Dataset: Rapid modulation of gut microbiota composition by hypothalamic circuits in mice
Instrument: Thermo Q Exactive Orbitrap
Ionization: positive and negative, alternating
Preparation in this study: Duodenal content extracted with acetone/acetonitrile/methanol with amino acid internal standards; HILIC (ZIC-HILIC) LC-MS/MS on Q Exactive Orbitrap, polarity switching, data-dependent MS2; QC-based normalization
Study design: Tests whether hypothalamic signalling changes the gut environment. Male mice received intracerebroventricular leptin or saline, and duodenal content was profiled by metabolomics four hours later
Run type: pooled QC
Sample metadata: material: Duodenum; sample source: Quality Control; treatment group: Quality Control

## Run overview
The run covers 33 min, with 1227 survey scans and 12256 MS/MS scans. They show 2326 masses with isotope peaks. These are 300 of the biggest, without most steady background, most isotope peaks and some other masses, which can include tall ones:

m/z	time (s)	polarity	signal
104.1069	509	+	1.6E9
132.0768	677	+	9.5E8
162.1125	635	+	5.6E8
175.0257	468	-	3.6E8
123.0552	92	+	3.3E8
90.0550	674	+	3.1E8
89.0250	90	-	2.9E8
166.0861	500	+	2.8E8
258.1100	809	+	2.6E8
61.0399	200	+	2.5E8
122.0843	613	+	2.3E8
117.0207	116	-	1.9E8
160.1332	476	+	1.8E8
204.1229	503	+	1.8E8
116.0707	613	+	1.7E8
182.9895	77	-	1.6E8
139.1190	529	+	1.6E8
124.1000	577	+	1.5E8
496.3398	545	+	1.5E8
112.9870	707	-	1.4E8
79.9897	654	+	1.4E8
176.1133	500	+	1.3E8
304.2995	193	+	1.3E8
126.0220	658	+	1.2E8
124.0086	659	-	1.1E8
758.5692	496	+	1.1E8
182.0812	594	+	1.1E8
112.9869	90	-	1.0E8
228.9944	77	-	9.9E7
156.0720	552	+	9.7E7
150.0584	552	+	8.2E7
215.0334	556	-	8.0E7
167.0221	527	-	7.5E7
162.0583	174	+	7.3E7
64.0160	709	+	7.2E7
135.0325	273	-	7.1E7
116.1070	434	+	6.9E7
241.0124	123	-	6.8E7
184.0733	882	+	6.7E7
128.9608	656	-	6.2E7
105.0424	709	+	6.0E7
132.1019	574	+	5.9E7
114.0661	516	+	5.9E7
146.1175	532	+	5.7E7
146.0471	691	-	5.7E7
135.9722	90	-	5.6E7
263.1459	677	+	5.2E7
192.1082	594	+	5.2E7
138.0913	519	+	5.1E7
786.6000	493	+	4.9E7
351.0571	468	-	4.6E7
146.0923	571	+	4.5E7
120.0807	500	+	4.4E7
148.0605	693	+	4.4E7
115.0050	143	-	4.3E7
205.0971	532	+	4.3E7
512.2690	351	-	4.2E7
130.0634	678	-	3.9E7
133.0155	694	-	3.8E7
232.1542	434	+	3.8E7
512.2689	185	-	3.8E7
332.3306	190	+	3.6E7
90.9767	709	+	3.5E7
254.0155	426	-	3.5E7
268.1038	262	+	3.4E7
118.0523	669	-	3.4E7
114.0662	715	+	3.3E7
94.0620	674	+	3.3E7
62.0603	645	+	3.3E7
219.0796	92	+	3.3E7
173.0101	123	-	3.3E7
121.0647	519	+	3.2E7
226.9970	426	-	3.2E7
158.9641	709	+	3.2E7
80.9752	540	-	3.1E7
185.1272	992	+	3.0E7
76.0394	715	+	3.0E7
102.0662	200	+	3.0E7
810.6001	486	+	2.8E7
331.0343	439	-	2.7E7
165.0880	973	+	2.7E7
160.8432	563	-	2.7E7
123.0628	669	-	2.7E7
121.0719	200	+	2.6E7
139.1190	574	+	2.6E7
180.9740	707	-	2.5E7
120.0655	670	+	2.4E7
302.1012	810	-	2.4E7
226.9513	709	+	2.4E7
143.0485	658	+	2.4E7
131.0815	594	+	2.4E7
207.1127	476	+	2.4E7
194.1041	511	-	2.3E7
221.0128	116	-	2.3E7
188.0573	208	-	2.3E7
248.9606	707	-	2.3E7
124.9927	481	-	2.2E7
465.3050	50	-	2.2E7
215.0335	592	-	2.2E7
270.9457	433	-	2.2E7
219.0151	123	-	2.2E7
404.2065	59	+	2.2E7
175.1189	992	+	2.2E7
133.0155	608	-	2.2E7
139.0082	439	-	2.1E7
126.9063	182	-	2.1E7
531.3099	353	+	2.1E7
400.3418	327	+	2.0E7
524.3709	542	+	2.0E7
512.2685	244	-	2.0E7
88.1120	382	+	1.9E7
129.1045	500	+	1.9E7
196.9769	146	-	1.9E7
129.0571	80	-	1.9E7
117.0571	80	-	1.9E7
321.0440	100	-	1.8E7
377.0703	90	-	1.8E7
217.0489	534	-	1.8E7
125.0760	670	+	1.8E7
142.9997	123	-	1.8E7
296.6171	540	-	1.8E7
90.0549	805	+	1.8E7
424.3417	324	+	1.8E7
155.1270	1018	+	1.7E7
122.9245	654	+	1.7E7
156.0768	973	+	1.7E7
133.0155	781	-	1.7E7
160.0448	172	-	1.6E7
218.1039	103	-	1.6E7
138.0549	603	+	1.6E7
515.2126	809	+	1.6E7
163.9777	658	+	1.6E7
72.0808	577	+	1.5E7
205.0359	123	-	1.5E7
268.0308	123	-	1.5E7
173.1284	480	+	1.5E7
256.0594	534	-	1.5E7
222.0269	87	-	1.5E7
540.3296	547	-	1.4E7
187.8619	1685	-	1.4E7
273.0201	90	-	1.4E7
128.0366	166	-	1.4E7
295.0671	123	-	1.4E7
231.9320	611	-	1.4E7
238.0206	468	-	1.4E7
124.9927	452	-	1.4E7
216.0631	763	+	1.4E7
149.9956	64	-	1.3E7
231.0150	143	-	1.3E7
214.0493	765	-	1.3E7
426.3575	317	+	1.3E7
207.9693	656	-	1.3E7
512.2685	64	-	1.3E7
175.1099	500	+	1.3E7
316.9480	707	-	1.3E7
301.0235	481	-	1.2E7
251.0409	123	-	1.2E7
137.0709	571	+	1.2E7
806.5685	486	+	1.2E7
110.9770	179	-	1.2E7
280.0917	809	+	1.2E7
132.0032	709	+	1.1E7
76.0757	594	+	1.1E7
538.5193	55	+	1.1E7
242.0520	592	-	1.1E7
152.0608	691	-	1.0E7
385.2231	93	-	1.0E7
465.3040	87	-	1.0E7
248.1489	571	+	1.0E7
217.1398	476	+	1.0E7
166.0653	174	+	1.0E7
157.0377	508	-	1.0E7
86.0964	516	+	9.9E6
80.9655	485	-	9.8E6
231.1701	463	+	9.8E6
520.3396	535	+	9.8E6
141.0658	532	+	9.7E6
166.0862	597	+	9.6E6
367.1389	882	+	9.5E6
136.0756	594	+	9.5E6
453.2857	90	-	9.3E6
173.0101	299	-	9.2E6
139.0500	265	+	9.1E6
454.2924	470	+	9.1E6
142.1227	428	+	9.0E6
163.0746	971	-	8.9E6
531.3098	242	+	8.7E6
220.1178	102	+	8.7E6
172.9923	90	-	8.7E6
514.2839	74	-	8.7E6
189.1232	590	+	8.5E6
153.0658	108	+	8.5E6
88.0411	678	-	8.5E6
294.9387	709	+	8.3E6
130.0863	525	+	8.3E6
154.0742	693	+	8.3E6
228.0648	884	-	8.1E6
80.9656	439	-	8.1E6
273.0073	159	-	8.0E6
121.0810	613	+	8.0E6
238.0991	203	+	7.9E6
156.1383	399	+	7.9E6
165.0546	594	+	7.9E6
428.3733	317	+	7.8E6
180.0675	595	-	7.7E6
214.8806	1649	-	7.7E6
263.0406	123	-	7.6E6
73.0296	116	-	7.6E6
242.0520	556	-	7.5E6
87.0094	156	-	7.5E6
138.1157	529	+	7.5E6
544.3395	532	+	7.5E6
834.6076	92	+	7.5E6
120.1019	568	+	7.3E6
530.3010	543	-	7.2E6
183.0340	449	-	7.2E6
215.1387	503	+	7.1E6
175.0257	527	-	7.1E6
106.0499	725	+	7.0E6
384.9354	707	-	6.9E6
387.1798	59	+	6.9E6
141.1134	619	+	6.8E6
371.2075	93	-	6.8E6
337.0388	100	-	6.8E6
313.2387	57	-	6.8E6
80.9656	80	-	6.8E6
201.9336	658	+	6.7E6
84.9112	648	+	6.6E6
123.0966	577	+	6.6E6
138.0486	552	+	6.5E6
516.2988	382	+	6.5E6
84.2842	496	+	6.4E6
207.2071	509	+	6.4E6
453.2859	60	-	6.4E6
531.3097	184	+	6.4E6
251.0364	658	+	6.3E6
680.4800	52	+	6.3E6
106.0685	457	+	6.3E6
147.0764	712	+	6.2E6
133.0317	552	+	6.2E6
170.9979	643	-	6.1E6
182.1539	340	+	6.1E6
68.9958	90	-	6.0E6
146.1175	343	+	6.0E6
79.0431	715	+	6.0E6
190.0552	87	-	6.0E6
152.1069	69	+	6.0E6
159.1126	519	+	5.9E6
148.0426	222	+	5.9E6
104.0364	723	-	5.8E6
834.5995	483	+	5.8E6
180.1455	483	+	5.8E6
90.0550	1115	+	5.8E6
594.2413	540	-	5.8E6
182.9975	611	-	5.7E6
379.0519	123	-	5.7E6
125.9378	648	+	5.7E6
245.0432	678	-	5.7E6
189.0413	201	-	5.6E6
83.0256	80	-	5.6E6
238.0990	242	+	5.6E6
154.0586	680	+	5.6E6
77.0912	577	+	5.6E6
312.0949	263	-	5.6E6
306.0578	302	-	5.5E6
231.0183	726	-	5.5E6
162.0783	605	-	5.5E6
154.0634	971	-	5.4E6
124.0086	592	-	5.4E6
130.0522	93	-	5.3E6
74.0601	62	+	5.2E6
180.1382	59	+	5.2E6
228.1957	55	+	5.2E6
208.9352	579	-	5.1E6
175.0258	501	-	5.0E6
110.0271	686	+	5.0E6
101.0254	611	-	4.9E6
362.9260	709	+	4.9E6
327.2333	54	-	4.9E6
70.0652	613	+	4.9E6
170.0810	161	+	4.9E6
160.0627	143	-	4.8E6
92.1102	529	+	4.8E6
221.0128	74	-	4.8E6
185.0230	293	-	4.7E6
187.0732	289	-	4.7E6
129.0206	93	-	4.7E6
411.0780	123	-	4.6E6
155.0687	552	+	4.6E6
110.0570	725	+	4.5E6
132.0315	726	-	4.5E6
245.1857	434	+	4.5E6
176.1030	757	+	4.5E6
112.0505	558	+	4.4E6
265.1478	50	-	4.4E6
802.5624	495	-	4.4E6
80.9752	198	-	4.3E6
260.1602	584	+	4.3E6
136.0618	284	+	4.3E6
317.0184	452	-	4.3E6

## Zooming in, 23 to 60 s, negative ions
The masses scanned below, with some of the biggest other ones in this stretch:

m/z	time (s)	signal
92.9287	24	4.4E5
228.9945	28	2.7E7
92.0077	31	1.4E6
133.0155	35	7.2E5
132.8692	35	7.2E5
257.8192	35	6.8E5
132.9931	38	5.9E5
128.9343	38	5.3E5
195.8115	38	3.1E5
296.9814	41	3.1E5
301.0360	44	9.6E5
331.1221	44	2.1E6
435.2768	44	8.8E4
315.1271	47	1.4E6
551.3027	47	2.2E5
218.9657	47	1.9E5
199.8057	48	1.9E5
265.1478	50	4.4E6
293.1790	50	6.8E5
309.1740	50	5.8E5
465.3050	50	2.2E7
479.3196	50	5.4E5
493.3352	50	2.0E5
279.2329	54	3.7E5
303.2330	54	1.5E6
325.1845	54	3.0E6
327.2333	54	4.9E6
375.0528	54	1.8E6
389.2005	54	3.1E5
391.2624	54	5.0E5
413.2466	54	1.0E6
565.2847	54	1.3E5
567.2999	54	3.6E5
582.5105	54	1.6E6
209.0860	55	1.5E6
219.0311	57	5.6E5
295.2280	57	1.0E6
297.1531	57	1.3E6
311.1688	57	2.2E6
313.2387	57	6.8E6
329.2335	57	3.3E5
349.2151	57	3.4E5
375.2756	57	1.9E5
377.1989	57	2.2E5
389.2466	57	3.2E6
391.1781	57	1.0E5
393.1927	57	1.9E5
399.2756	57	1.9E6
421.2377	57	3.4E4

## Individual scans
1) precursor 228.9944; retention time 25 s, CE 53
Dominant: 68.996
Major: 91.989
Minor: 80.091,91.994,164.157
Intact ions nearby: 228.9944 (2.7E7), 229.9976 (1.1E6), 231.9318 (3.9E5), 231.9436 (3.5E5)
Composition C4H3F6O4-; not identified further. Class: Organooxygen compounds. This scan alone may not settle the call.
Fragment ions:
- 68.996 CF3-

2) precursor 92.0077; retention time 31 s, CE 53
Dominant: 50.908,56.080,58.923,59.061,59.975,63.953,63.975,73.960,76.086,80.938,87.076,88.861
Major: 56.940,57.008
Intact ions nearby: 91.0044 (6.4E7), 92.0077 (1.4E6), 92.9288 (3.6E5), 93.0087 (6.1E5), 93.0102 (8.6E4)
Likely inorganic or metal-containing ion.

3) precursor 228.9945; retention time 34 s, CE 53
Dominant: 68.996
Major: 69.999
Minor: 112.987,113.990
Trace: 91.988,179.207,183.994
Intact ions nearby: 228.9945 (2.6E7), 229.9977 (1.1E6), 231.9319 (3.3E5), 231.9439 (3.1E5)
Composition C4H3F6O4-; not identified further. Class: Organooxygen compounds. This scan alone may not settle the call.
Fragment ions:
- 68.996 CF3-

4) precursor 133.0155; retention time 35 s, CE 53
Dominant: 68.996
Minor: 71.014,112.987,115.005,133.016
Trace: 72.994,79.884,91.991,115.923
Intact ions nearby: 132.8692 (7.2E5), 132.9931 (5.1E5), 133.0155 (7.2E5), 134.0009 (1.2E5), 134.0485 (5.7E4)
Tentative composition C5HN4O-. This scan alone may not settle the call. Much of the strong signal is not assigned to this ion. The spectrum may be mixed.

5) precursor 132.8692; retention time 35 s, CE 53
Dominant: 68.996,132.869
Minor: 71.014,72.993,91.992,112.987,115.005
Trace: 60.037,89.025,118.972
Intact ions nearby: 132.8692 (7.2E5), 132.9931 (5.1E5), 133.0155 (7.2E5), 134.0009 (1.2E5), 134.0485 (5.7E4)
No confident match or formula. The spectrum may be mixed.

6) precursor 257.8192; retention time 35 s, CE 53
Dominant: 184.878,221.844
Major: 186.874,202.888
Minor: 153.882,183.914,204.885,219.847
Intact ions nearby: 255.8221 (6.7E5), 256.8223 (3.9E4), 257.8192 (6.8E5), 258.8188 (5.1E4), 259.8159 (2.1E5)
Likely inorganic or metal-containing ion.

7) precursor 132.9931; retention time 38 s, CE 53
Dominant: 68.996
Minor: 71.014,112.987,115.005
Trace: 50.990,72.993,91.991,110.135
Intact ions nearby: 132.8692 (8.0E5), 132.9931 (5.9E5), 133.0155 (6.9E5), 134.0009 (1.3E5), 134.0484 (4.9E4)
Unassigned. The spectrum may be mixed.

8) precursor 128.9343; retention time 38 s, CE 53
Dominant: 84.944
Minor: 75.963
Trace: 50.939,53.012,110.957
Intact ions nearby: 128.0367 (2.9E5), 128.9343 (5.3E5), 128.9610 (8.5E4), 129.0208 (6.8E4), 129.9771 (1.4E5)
Likely inorganic or metal-containing ion.

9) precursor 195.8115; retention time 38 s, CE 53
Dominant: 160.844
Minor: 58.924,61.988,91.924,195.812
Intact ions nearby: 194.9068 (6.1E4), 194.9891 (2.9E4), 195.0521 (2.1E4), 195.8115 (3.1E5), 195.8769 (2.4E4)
Likely inorganic or metal-containing ion.

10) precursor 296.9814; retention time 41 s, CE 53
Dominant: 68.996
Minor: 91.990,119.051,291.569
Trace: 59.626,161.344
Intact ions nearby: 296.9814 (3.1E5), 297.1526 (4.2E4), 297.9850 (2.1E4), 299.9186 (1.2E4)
Composition C5H4F6NaO6-; not identified further. This ion alone may not settle the call.

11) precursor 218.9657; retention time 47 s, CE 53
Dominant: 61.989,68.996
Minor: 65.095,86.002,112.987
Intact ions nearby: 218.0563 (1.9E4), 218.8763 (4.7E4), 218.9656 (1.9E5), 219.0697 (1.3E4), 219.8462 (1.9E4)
Tentative composition C3H2ClF6O2-. This scan alone may not settle the call. Much of the strong signal is not assigned to this ion.

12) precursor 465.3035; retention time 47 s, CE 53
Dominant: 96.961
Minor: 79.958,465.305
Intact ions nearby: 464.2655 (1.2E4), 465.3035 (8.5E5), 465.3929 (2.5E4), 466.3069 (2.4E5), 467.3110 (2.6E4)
[M-H]- of C27H46O4S; probably cholesterol sulfate, CC(C)CCCC(C)C1CCC2C3CC=C4CC(OS(=O)(=O)O)CCC4(C)C3CCC12C or a near isomer. Class: Steroids and steroid derivatives. This scan alone may not settle the call.
Structure candidates for C27H46O4S [M-H]-, most likely first:
- 0.38 cholesterol sulfate, CC(C)CCCC(C)C1CCC2C3CC=C4CC(OS(=O)(=O)O)CCC4(C)C3CCC12C
- 0.11 5a-cholest-7-en-3b-ol sulfate, CC(C)CCCC(C)C1CCC2C3=CCC4CC(OS(=O)(=O)O)CCC4(C)C3CCC21C
- 0.51 other
Fragment ions:
- 96.961 HO4S-
- 465.305 precursor

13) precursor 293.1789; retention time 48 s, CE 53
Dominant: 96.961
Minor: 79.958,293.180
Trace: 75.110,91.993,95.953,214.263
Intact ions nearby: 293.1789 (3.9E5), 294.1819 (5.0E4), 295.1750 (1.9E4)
Tentatively Myristyl sulfate, CCCCCCCCCCCCCCOS(=O)(=O)O or a related isomer (C14H30O4S, [M-H]-). Class: Organic sulfuric acids and derivatives. This scan alone may not settle the call.
Structure candidates for C14H30O4S [M-H]-, most likely first:
- 0.42 Myristyl sulfate, CCCCCCCCCCCCCCOS(=O)(=O)O
- 0.13 sodium-tetradecyl-sulfate, CCCCC(CC)CCC(CC(C)C)OS(=O)(=O)O
- 0.06 7-methyltridecyl hydrogen sulfate, CCCCCCC(C)CCCCCCOS(=O)(=O)O
- 0.04 5-methyltridecyl hydrogen sulfate, CCCCCCCCC(C)CCCCOS(=O)(=O)O
- 0.04 6-methyltridecyl hydrogen sulfate, CCCCCCCC(C)CCCCCOS(=O)(=O)O
- 0.31 other
Fragment ions:
- 96.961 HO4S-
- 293.180 precursor

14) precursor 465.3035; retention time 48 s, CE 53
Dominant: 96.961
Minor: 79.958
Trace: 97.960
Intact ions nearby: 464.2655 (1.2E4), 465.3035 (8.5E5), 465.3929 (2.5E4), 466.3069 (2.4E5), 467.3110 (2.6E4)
[M-H]- of C27H46O4S; probably cholesterol sulfate, CC(C)CCCC(C)C1CCC2C3CC=C4CC(OS(=O)(=O)O)CCC4(C)C3CCC12C or a near isomer. Class: Steroids and steroid derivatives. This scan alone may not settle the call.
Structure candidates for C27H46O4S [M-H]-, most likely first:
- 0.46 cholesterol sulfate, CC(C)CCCC(C)C1CCC2C3CC=C4CC(OS(=O)(=O)O)CCC4(C)C3CCC12C
- 0.54 other
Fragment ions:
- 96.961 HO4S-

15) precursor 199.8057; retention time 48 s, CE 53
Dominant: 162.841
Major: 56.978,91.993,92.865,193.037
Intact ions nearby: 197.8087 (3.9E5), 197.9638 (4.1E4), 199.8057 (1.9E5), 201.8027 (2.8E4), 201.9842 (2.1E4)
Likely inorganic or metal-containing ion.

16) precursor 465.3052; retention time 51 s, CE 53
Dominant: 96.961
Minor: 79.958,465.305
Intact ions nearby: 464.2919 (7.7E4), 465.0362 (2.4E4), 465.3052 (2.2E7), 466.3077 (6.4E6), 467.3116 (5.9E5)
[M-H]- of C27H46O4S; probably cholesterol sulfate, CC(C)CCCC(C)C1CCC2C3CC=C4CC(OS(=O)(=O)O)CCC4(C)C3CCC12C or a near isomer. Class: Steroids and steroid derivatives. This scan alone may not settle the call.
Structure candidates for C27H46O4S [M-H]-, most likely first:
- 0.38 cholesterol sulfate, CC(C)CCCC(C)C1CCC2C3CC=C4CC(OS(=O)(=O)O)CCC4(C)C3CCC12C
- 0.11 5a-cholest-7-en-3b-ol sulfate, CC(C)CCCC(C)C1CCC2C3=CCC4CC(OS(=O)(=O)O)CCC4(C)C3CCC21C
- 0.51 other
Fragment ions:
- 96.961 HO4S-
- 465.305 precursor

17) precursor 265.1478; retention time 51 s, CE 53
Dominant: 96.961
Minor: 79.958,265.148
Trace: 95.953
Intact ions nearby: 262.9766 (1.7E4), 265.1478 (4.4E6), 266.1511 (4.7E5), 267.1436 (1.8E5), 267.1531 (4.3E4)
Likely inorganic or metal-containing ion. This scan alone may not settle the call.

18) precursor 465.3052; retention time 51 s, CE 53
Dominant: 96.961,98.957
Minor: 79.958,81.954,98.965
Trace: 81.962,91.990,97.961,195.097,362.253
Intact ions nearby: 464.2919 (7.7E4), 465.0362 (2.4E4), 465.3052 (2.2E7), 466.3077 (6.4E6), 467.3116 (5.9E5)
[M-H]- of C27H46O4S; best candidate, uncertain: cholesterol sulfate, CC(C)CCCC(C)C1CCC2C3CC=C4CC(OS(=O)(=O)O)CCC4(C)C3CCC12C. Much of the strong signal is not assigned to this ion.

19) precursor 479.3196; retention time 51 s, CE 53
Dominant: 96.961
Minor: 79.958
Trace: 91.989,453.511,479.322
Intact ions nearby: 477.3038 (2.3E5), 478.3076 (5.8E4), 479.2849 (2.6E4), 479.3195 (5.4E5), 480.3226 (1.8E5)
C28H47O4S-; most likely C28H48O4S as [M-H]-. No structure assigned. Class: Steroids and steroid derivatives.
Fragment ions:
- 96.961 HO4S-
- 479.322 precursor

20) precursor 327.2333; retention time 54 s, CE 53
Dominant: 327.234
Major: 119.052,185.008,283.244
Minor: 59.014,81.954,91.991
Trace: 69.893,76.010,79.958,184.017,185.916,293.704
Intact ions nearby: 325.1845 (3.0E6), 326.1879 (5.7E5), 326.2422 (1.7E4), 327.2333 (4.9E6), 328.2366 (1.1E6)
Losses from the precursor: CO2 to 283.244.

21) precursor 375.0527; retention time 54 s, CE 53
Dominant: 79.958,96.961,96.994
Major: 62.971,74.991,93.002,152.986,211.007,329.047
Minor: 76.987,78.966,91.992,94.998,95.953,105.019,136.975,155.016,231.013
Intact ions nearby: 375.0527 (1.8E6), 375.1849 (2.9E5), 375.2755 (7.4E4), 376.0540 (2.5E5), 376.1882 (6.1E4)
Losses from the precursor: CH2O2 to 329.047.

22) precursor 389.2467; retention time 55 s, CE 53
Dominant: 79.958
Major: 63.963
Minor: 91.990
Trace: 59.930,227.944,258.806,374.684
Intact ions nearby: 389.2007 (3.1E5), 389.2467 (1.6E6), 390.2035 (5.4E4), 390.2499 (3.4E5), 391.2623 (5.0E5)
Tentative formulas, best first: C19H37N2O4S- 0.14.

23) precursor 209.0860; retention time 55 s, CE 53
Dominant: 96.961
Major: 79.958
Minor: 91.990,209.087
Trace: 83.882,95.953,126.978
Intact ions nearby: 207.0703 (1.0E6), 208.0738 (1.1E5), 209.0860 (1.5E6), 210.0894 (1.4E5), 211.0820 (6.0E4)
Likely inorganic or metal-containing ion.

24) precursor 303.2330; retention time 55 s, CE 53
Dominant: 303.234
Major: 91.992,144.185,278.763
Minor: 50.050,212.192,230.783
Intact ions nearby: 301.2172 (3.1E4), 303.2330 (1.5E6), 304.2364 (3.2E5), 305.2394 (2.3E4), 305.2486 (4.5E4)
Tentative composition C20H31O2-. This scan alone may not settle the call. Much of the strong signal is not assigned to this ion.

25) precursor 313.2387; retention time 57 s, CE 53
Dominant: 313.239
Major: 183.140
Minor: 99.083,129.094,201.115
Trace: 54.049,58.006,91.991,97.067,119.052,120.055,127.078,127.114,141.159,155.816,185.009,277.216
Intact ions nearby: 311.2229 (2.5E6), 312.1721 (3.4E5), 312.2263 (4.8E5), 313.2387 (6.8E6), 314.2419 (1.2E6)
Composition C18H33O4-; not identified further. Class: Fatty Acyls.
Fragment ions:
- 97.067 C6H9O-
- 99.083 C6H11O-
- 183.140 C11H19O2-
- 313.239 precursor

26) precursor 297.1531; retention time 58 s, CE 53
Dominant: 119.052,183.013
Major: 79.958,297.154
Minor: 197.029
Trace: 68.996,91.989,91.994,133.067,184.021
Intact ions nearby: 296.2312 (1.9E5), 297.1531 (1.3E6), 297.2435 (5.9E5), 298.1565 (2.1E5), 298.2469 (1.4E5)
Tentatively 4-decan-3-ylbenzenesulfonic acid, CCCCCCCC(CC)c1ccc(S(=O)(=O)O)cc1 or a related isomer (C16H26O3S, [M-H]-). Class: Benzene and substituted derivatives.
Structure candidates for C16H26O3S [M-H]-, most likely first:
- 0.26 4-decan-3-ylbenzenesulfonic acid, CCCCCCCC(CC)c1ccc(S(=O)(=O)O)cc1
- 0.13 4-decan-5-ylbenzenesulfonic acid, CCCCCC(CCCC)c1ccc(S(=O)(=O)O)cc1
- 0.10 C10-LAS, CCCCCCC(CCC)c1ccc(S(=O)(=O)O)cc1
- 0.09 4-decan-2-ylbenzenesulfonic acid, CCCCCCCCC(C)c1ccc(S(=O)(=O)O)cc1
- 0.42 other
Fragment ions:
- 183.013 C8H7O3S-
- 197.029 C9H9O3S-
- 297.154 precursor

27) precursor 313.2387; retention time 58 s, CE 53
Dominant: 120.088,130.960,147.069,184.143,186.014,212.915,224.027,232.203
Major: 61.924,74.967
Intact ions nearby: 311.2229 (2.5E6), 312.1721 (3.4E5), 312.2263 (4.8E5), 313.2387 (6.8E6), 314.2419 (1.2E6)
Composition C18H33O4-; not identified further. This scan alone may not settle the call. Much of the strong signal is not assigned to this ion.

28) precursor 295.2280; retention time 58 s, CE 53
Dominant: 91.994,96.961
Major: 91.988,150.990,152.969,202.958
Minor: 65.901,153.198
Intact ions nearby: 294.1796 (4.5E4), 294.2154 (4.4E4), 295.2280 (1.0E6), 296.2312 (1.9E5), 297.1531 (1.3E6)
Tentative composition C18H31O3-. This scan alone may not settle the call. Much of the strong signal is not assigned to this ion.

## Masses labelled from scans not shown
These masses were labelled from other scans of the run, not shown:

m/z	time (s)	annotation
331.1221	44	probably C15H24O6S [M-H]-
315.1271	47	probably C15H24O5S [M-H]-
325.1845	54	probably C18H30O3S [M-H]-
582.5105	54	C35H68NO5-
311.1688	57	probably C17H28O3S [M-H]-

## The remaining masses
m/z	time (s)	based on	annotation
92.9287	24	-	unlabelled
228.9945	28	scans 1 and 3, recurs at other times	probably C4H3F6O4- (perhaps background, or a peak's tail)
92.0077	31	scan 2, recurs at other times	probably an inorganic or metal-containing ion (perhaps background, or a peak's tail)
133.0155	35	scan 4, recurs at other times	tentatively C5HN4O- (the spectrum may be mixed) (perhaps background, or a peak's tail)
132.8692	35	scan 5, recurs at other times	unlabelled (perhaps background, or a peak's tail)
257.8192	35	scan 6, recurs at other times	probably an inorganic or metal-containing ion (perhaps background, or a peak's tail)
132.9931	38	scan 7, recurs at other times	unlabelled (perhaps background, or a peak's tail)
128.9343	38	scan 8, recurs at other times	probably an inorganic or metal-containing ion (perhaps background, or a peak's tail)
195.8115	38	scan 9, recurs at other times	probably an inorganic or metal-containing ion (perhaps background, or a peak's tail)
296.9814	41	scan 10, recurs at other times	probably C5H4F6NaO6- (perhaps background, or a peak's tail)
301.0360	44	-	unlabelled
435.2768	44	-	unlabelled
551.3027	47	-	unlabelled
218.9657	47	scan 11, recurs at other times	tentatively C3H2ClF6O2- (the spectrum may be mixed) (perhaps background, or a peak's tail)
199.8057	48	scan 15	probably an inorganic or metal-containing ion
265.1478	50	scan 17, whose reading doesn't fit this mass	unlabelled
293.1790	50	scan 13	tentatively Myristyl sulfate or an isomer, C14H30O4S [M-H]-, usually a lab contaminant
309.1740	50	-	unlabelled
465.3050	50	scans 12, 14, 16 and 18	likely cholesterol sulfate or an isomer, C27H46O4S [M-H]-
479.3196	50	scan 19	probably C28H48O4S [M-H]-
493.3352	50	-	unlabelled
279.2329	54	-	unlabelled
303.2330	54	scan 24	tentatively C20H31O2- (the spectrum may be mixed)
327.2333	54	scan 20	unlabelled
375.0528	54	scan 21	unlabelled
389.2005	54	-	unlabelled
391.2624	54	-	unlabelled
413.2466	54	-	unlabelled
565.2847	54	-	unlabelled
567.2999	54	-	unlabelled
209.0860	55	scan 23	probably an inorganic or metal-containing ion
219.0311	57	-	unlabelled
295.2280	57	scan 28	tentatively C18H31O3- (the spectrum may be mixed)
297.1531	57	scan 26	tentatively 4-decan-3-ylbenzenesulfonic acid or an isomer, C16H26O3S [M-H]-, usually a lab contaminant
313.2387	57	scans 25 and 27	C18H33O4-
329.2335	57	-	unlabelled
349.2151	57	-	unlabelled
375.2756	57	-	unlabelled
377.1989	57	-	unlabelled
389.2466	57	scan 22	unlabelled
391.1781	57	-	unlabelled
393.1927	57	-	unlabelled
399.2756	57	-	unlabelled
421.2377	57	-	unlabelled